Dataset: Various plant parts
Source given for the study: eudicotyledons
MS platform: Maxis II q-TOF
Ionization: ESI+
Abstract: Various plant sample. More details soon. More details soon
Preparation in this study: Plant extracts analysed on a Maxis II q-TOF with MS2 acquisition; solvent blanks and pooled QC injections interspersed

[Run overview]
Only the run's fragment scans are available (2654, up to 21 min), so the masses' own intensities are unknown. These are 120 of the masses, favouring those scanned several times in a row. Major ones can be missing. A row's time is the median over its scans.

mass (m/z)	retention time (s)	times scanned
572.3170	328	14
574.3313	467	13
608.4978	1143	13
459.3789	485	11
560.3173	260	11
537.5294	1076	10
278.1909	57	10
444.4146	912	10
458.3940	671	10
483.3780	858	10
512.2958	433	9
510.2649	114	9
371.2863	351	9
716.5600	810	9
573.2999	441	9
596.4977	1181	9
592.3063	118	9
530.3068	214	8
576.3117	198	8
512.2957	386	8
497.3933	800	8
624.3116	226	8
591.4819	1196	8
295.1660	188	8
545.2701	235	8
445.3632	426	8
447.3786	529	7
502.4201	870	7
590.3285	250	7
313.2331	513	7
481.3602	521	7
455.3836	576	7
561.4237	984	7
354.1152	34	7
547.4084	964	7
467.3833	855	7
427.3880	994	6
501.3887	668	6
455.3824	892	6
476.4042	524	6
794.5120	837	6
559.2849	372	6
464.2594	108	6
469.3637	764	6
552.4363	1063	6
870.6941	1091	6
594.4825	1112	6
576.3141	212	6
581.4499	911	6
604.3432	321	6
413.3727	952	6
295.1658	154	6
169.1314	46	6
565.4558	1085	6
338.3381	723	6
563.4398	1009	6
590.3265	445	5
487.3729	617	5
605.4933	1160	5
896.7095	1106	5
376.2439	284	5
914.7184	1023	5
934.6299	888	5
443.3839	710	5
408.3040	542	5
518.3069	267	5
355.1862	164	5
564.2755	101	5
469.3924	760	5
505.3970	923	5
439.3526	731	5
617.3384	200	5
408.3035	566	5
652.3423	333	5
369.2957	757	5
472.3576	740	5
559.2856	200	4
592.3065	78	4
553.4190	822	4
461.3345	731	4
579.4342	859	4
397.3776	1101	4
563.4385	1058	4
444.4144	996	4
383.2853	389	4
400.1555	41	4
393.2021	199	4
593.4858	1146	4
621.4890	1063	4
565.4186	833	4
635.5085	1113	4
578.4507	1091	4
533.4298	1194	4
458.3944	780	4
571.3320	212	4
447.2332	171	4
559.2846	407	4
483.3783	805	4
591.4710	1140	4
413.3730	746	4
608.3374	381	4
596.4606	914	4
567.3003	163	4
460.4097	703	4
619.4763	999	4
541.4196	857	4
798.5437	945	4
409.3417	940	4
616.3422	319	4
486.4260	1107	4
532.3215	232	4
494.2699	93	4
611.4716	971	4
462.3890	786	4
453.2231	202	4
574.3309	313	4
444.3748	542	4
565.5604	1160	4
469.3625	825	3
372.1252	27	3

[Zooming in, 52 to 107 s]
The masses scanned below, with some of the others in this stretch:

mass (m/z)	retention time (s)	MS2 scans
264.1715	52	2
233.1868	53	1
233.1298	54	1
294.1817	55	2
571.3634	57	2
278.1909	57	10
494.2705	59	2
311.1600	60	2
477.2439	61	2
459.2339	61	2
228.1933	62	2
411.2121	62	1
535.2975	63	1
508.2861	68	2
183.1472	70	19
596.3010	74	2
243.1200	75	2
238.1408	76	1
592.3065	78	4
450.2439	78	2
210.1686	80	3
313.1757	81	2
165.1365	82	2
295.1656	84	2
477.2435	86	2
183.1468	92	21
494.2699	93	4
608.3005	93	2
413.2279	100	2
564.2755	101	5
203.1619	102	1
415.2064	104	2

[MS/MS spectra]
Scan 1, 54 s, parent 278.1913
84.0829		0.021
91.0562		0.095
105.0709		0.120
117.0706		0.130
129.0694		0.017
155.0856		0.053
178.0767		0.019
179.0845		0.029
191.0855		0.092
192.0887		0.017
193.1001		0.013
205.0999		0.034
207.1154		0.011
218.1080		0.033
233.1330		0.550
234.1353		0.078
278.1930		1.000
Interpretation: Tentative composition C20H24N+. This scan alone may not settle the call. (p = 0.77).
Peak assignments:
- 105.0709 = C8H9+ loss of C12H15N
- 117.0706 = C9H9+ loss of C11H15N
- 155.0856 = C12H11+ loss of C8H13N
- 179.0845 = C14H11+ loss of C6H13N
- 191.0855 = C15H11+ loss of C5H13N
- 205.0999 = C16H13+ loss of C4H11N
- 233.1330 = C18H17+ loss of C2H7N
- 278.1930 = C20H24N+ precursor

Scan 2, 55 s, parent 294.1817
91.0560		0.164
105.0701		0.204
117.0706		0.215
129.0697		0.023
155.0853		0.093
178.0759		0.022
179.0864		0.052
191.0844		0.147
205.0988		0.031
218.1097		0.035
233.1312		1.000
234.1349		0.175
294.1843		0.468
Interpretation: Tentative composition C20H24NO+. (p = 0.67).
Peak assignments:
- 105.0701 = C8H9+ loss of C12H15NO
- 117.0706 = C9H9+ loss of C11H15NO
- 155.0853 = C12H11+ loss of C8H13NO
- 179.0864 = C14H11+ loss of C6H13NO
- 191.0844 = C15H11+ loss of C5H13NO
- 233.1312 = C18H17+ loss of C2H7NO
- 294.1843 = C20H24NO+ precursor

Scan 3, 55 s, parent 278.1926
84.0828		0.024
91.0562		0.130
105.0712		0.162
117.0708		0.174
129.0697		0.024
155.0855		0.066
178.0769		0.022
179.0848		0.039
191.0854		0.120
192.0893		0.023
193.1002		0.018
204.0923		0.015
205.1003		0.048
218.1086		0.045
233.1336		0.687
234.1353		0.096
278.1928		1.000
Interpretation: Tentative composition C20H24N+. This scan alone may not settle the call. (p = 0.72).
Peak assignments:
- 105.0712 = C8H9+ loss of C12H15N
- 117.0708 = C9H9+ loss of C11H15N
- 155.0855 = C12H11+ loss of C8H13N
- 179.0848 = C14H11+ loss of C6H13N
- 191.0854 = C15H11+ loss of C5H13N
- 205.1003 = C16H13+ loss of C4H11N
- 233.1336 = C18H17+ loss of C2H7N
- 278.1928 = C20H24N+ precursor

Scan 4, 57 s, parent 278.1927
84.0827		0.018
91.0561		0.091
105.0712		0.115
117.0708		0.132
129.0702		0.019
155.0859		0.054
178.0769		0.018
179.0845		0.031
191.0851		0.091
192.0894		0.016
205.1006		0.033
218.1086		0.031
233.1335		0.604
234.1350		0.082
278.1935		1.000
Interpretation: Neutral losses: C2H7N to 233.1335. Candidate ion formulas, none certain: C17H28NS+, score 0.25; C20H24N+, score 0.20.

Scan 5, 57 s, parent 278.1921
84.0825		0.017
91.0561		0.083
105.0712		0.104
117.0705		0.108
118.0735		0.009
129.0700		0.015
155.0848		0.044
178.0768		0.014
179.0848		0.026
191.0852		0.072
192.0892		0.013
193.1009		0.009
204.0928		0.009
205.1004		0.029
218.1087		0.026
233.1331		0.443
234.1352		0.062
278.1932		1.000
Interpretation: Tentative composition C20H24N+. This scan alone may not settle the call. (p = 0.69).
Peak assignments:
- 105.0712 = C8H9+ loss of C12H15N
- 117.0705 = C9H9+ loss of C11H15N
- 155.0848 = C12H11+ loss of C8H13N
- 179.0848 = C14H11+ loss of C6H13N
- 191.0852 = C15H11+ loss of C5H13N
- 205.1004 = C16H13+ loss of C4H11N
- 233.1331 = C18H17+ loss of C2H7N

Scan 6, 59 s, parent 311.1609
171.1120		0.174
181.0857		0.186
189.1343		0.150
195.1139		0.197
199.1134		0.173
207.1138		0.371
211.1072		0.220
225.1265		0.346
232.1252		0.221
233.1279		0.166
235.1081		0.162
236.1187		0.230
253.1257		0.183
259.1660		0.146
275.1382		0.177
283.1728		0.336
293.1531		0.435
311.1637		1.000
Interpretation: Neutral losses: 2 H2O to 275.1382. Candidate ion formulas, none certain: C18H24NaO3+, score 0.12.

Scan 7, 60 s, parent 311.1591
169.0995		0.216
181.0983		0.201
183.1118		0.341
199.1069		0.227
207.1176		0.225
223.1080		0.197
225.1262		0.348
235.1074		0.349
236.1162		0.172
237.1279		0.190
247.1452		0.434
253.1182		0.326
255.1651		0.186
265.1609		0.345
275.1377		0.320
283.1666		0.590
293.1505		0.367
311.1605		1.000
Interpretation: Neutral losses: H2O to 293.1505, 2 H2O to 275.1377, CH2O2 + H2O to 247.1452.

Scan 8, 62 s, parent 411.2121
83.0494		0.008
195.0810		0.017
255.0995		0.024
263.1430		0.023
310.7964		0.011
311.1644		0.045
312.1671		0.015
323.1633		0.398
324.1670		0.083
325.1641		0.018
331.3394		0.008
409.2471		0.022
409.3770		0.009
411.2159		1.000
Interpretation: Unknown.

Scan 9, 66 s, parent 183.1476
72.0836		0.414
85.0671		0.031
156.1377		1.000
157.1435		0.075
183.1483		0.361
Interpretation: Ion C10H19N2O+, likely [M+H]+ of C10H18N2O; structure open. This scan alone may not settle the call. (p = 0.92).
Candidates, with the chance of each:
- 0.07 N-(1-cyano-2-methylpropyl)-3-methylbutanamide, CC(C)CC(=O)NC(C#N)C(C)C as [M+H]+
- 0.04 Valrocemide, CCCC(CCC)C(=O)NCC(N)=O as [M+H-H2O]+
- 0.03 N-(1-cyano-2-methylpropyl)-2,2-dimethylpropanamide, CC(C)C(C#N)NC(=O)C(C)(C)C as [M+H]+
- 0.86 none of these
Peak assignments:
- 156.1377 = C9H18NO+ loss of HCN
- 183.1483 = C10H19N2O+ precursor

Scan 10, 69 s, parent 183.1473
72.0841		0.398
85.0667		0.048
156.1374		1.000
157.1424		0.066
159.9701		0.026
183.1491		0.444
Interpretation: Ion C10H19N2O+, likely [M+H]+ of C10H18N2O; structure open. This scan alone may not settle the call. (p = 0.92).
Candidates, with the chance of each:
- 0.07 N-(1-cyano-2-methylpropyl)-3-methylbutanamide, CC(C)CC(=O)NC(C#N)C(C)C as [M+H]+
- 0.04 Valrocemide, CCCC(CCC)C(=O)NCC(N)=O as [M+H-H2O]+
- 0.03 N-(1-cyano-2-methylpropyl)-2,2-dimethylpropanamide, CC(C)C(C#N)NC(=O)C(C)(C)C as [M+H]+
- 0.86 none of these
Peak assignments:
- 156.1374 = C9H18NO+ loss of HCN
- 183.1491 = C10H19N2O+ precursor

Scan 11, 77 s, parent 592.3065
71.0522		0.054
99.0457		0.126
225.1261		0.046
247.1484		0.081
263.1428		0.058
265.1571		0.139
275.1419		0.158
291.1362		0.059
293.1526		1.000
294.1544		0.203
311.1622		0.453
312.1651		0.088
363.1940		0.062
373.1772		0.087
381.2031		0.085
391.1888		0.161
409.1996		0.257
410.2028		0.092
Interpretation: Tentative composition C31H46NO10+. (p = 0.59).
Peak assignments:
- 99.0457 = C5H7O2+
- 225.1261 = C16H17O+
- 247.1484 = C19H19+
- 263.1428 = C19H19O+
- 265.1571 = C19H21O+
- 275.1419 = C20H19O+
- 291.1362 = C20H19O2+
- 293.1526 = C20H21O2+
- 311.1622 = C20H23O3+
- 381.2031 = C24H29O4+

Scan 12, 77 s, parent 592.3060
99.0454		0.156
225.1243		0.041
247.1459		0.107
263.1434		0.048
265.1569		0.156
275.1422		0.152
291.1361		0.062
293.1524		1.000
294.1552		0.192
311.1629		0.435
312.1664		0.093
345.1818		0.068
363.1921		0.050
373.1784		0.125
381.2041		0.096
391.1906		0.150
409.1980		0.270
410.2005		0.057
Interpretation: Tentative composition C31H46NO10+. (p = 0.59).
Peak assignments:
- 99.0454 = C5H7O2+
- 225.1243 = C16H17O+
- 247.1459 = C19H19+
- 263.1434 = C19H19O+
- 265.1569 = C19H21O+
- 275.1422 = C20H19O+
- 291.1361 = C20H19O2+
- 293.1524 = C20H21O2+
- 311.1629 = C20H23O3+
- 381.2041 = C24H29O4+

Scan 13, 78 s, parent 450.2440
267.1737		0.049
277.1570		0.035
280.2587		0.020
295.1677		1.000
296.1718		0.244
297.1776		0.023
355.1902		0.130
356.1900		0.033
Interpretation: Candidate ion formulas, none certain: C22H37NNaO7+, score 0.09.

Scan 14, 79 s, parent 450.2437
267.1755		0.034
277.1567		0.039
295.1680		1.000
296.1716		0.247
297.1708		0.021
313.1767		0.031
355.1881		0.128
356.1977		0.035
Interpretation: Candidate ion formulas, none certain: C22H37NNaO7+, score 0.15.

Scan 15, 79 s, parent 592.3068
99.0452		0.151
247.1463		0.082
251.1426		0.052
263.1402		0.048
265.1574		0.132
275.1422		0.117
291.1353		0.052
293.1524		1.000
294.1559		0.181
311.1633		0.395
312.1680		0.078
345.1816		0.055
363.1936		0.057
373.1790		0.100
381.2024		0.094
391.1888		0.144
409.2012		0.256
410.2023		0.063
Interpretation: Tentative composition C31H46NO10+. (p = 0.59).
Peak assignments:
- 99.0452 = C5H7O2+
- 247.1463 = C19H19+
- 251.1426 = C18H19O+
- 263.1402 = C19H19O+
- 265.1574 = C19H21O+
- 275.1422 = C20H19O+
- 291.1353 = C20H19O2+
- 293.1524 = C20H21O2+
- 311.1633 = C20H23O3+
- 381.2024 = C24H29O4+
- 409.2012 = C18H33O10+ loss of C13H13N

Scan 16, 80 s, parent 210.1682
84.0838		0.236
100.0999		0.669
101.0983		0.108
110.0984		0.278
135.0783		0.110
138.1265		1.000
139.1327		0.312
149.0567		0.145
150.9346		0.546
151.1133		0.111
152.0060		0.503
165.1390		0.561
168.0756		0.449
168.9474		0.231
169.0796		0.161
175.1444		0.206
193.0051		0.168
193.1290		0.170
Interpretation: Unknown.

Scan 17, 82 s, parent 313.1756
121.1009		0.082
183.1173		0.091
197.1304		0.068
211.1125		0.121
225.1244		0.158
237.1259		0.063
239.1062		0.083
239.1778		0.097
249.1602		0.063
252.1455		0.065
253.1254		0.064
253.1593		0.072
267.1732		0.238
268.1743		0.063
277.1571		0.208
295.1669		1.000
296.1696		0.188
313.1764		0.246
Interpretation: Probably not a sample metabolite as such: calcium adduct ion, CaC15H31NOS+. (p = 0.58)

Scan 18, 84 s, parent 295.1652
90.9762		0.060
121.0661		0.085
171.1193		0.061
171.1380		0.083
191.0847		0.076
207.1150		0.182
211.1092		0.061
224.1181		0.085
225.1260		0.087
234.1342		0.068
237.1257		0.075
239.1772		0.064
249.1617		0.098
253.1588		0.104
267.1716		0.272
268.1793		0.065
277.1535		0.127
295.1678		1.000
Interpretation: Neutral losses: H2O to 277.1535, CO to 267.1716, CH2O2 to 249.1617. Candidate ion formulas, none certain: C13H28O5P+, score 0.61. The first would be C13H27O5P as [M+H]+. If C13H28O5P+: fragments: 277.1535 C13H26O4P+, 267.1716 C12H28O4P+, 253.1588 C11H26O4P+, 249.1617 C12H26O3P+, 239.1772 C11H28O3P+, 237.1257 C10H22O4P+, 225.1260 C9H22O4P+, 211.1092 C8H20O4P+, 207.1150 C9H20O3P+, 191.0847 C8H16O3P+, 171.1380 C10H19O2+, 121.0661 C8H9O+.

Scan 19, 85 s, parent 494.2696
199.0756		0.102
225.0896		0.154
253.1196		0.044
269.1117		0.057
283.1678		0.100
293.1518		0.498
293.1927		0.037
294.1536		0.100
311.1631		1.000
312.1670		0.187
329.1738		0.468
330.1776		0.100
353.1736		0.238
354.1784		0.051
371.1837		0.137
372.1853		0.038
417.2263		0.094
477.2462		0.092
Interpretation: Candidate ion formulas, none certain: C25H40N3O5S+, score 0.17.

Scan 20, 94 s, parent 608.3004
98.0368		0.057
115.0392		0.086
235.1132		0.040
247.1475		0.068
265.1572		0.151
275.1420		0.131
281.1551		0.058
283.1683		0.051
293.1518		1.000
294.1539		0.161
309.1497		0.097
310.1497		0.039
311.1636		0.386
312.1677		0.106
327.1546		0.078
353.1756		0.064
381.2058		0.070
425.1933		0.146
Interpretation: Candidate ion formulas, none certain: C31H47NO9P+, score 0.17.

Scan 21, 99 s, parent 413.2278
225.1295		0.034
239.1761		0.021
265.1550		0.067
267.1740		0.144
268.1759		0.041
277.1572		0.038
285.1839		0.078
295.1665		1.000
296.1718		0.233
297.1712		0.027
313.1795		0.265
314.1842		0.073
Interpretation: No confident match or formula.

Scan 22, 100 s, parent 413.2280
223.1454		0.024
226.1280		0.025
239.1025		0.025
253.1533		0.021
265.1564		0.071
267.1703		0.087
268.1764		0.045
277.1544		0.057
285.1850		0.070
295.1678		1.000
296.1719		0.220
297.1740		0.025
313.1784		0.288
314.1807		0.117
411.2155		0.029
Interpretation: Candidate ion formulas, none certain: C20H33N2O7+, score 0.14.

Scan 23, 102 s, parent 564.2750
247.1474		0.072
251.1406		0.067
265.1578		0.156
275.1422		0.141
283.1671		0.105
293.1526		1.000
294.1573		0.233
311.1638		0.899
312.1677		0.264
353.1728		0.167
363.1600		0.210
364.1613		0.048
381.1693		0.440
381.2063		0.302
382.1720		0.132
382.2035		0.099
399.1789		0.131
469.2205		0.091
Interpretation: Candidate ion formulas, none certain: C36H38NO5+, score 0.20.

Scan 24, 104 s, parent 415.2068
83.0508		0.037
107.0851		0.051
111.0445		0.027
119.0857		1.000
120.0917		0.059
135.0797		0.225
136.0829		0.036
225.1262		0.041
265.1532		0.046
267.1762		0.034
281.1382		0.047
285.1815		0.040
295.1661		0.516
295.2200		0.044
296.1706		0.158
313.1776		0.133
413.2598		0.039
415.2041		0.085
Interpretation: Tentative composition C22H32NaO6+. (p = 0.68).
Peak assignments:
- 107.0851 = C8H11+
- 119.0857 = C9H11+
- 135.0797 = C9H11O+
- 265.1532 = C17H22NaO+ loss of C5H10O5
- 415.2041 = C22H32NaO6+ precursor

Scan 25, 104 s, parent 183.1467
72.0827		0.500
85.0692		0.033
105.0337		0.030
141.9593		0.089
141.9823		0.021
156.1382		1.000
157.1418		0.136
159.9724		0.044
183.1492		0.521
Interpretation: Ion C10H19N2O+, likely [M+H]+ of C10H18N2O; structure open. This scan alone may not settle the call. (p = 0.90).
Candidates, with the chance of each:
- 0.07 N-(1-cyano-2-methylpropyl)-3-methylbutanamide, CC(C)CC(=O)NC(C#N)C(C)C as [M+H]+
- 0.04 Valrocemide, CCCC(CCC)C(=O)NCC(N)=O as [M+H-H2O]+
- 0.03 N-(1-cyano-2-methylpropyl)-2,2-dimethylpropanamide, CC(C)C(C#N)NC(=O)C(C)(C)C as [M+H]+
- 0.86 none of these
Peak assignments:
- 156.1382 = C9H18NO+ loss of HCN
- 183.1492 = C10H19N2O+ precursor

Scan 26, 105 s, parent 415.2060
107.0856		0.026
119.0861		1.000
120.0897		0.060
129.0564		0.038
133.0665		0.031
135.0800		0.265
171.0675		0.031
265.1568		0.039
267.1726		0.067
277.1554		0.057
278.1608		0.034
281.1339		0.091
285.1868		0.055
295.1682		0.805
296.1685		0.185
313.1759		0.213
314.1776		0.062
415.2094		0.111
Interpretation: Tentative composition C22H32NaO6+. (p = 0.68).
Peak assignments:
- 119.0861 = C9H11+
- 135.0800 = C9H11O+
- 281.1339 = C13H22NaO5+ loss of C9H10O
- 285.1868 = C19H25O2+ loss of C3H7NaO4
- 415.2094 = C22H32NaO6+ precursor

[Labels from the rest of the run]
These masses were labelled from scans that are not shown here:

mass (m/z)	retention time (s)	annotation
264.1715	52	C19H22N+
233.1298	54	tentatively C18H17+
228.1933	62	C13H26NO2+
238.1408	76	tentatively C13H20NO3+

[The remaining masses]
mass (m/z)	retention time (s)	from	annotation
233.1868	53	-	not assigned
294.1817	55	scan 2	tentatively C20H24NO+
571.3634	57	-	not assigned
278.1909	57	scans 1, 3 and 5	tentatively C20H24N+
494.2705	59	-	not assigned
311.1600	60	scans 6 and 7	not assigned
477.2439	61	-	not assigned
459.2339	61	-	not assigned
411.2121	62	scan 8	not assigned
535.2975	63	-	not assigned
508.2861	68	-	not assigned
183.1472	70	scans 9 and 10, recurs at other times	probably C10H18N2O [M+H]+ (perhaps background, or a peak's tail)
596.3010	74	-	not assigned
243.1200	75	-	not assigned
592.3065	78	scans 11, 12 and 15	tentatively C31H46NO10+
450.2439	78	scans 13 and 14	not assigned
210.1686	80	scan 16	not assigned
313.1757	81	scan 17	probably a calcium adduct ion
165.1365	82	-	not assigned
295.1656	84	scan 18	not assigned
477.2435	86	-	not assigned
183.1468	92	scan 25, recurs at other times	probably C10H18N2O [M+H]+ (perhaps background, or a peak's tail)
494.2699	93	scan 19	not assigned
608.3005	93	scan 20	not assigned
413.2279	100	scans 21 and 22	not assigned
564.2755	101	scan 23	not assigned
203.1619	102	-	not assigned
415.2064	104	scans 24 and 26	tentatively C22H32NaO6+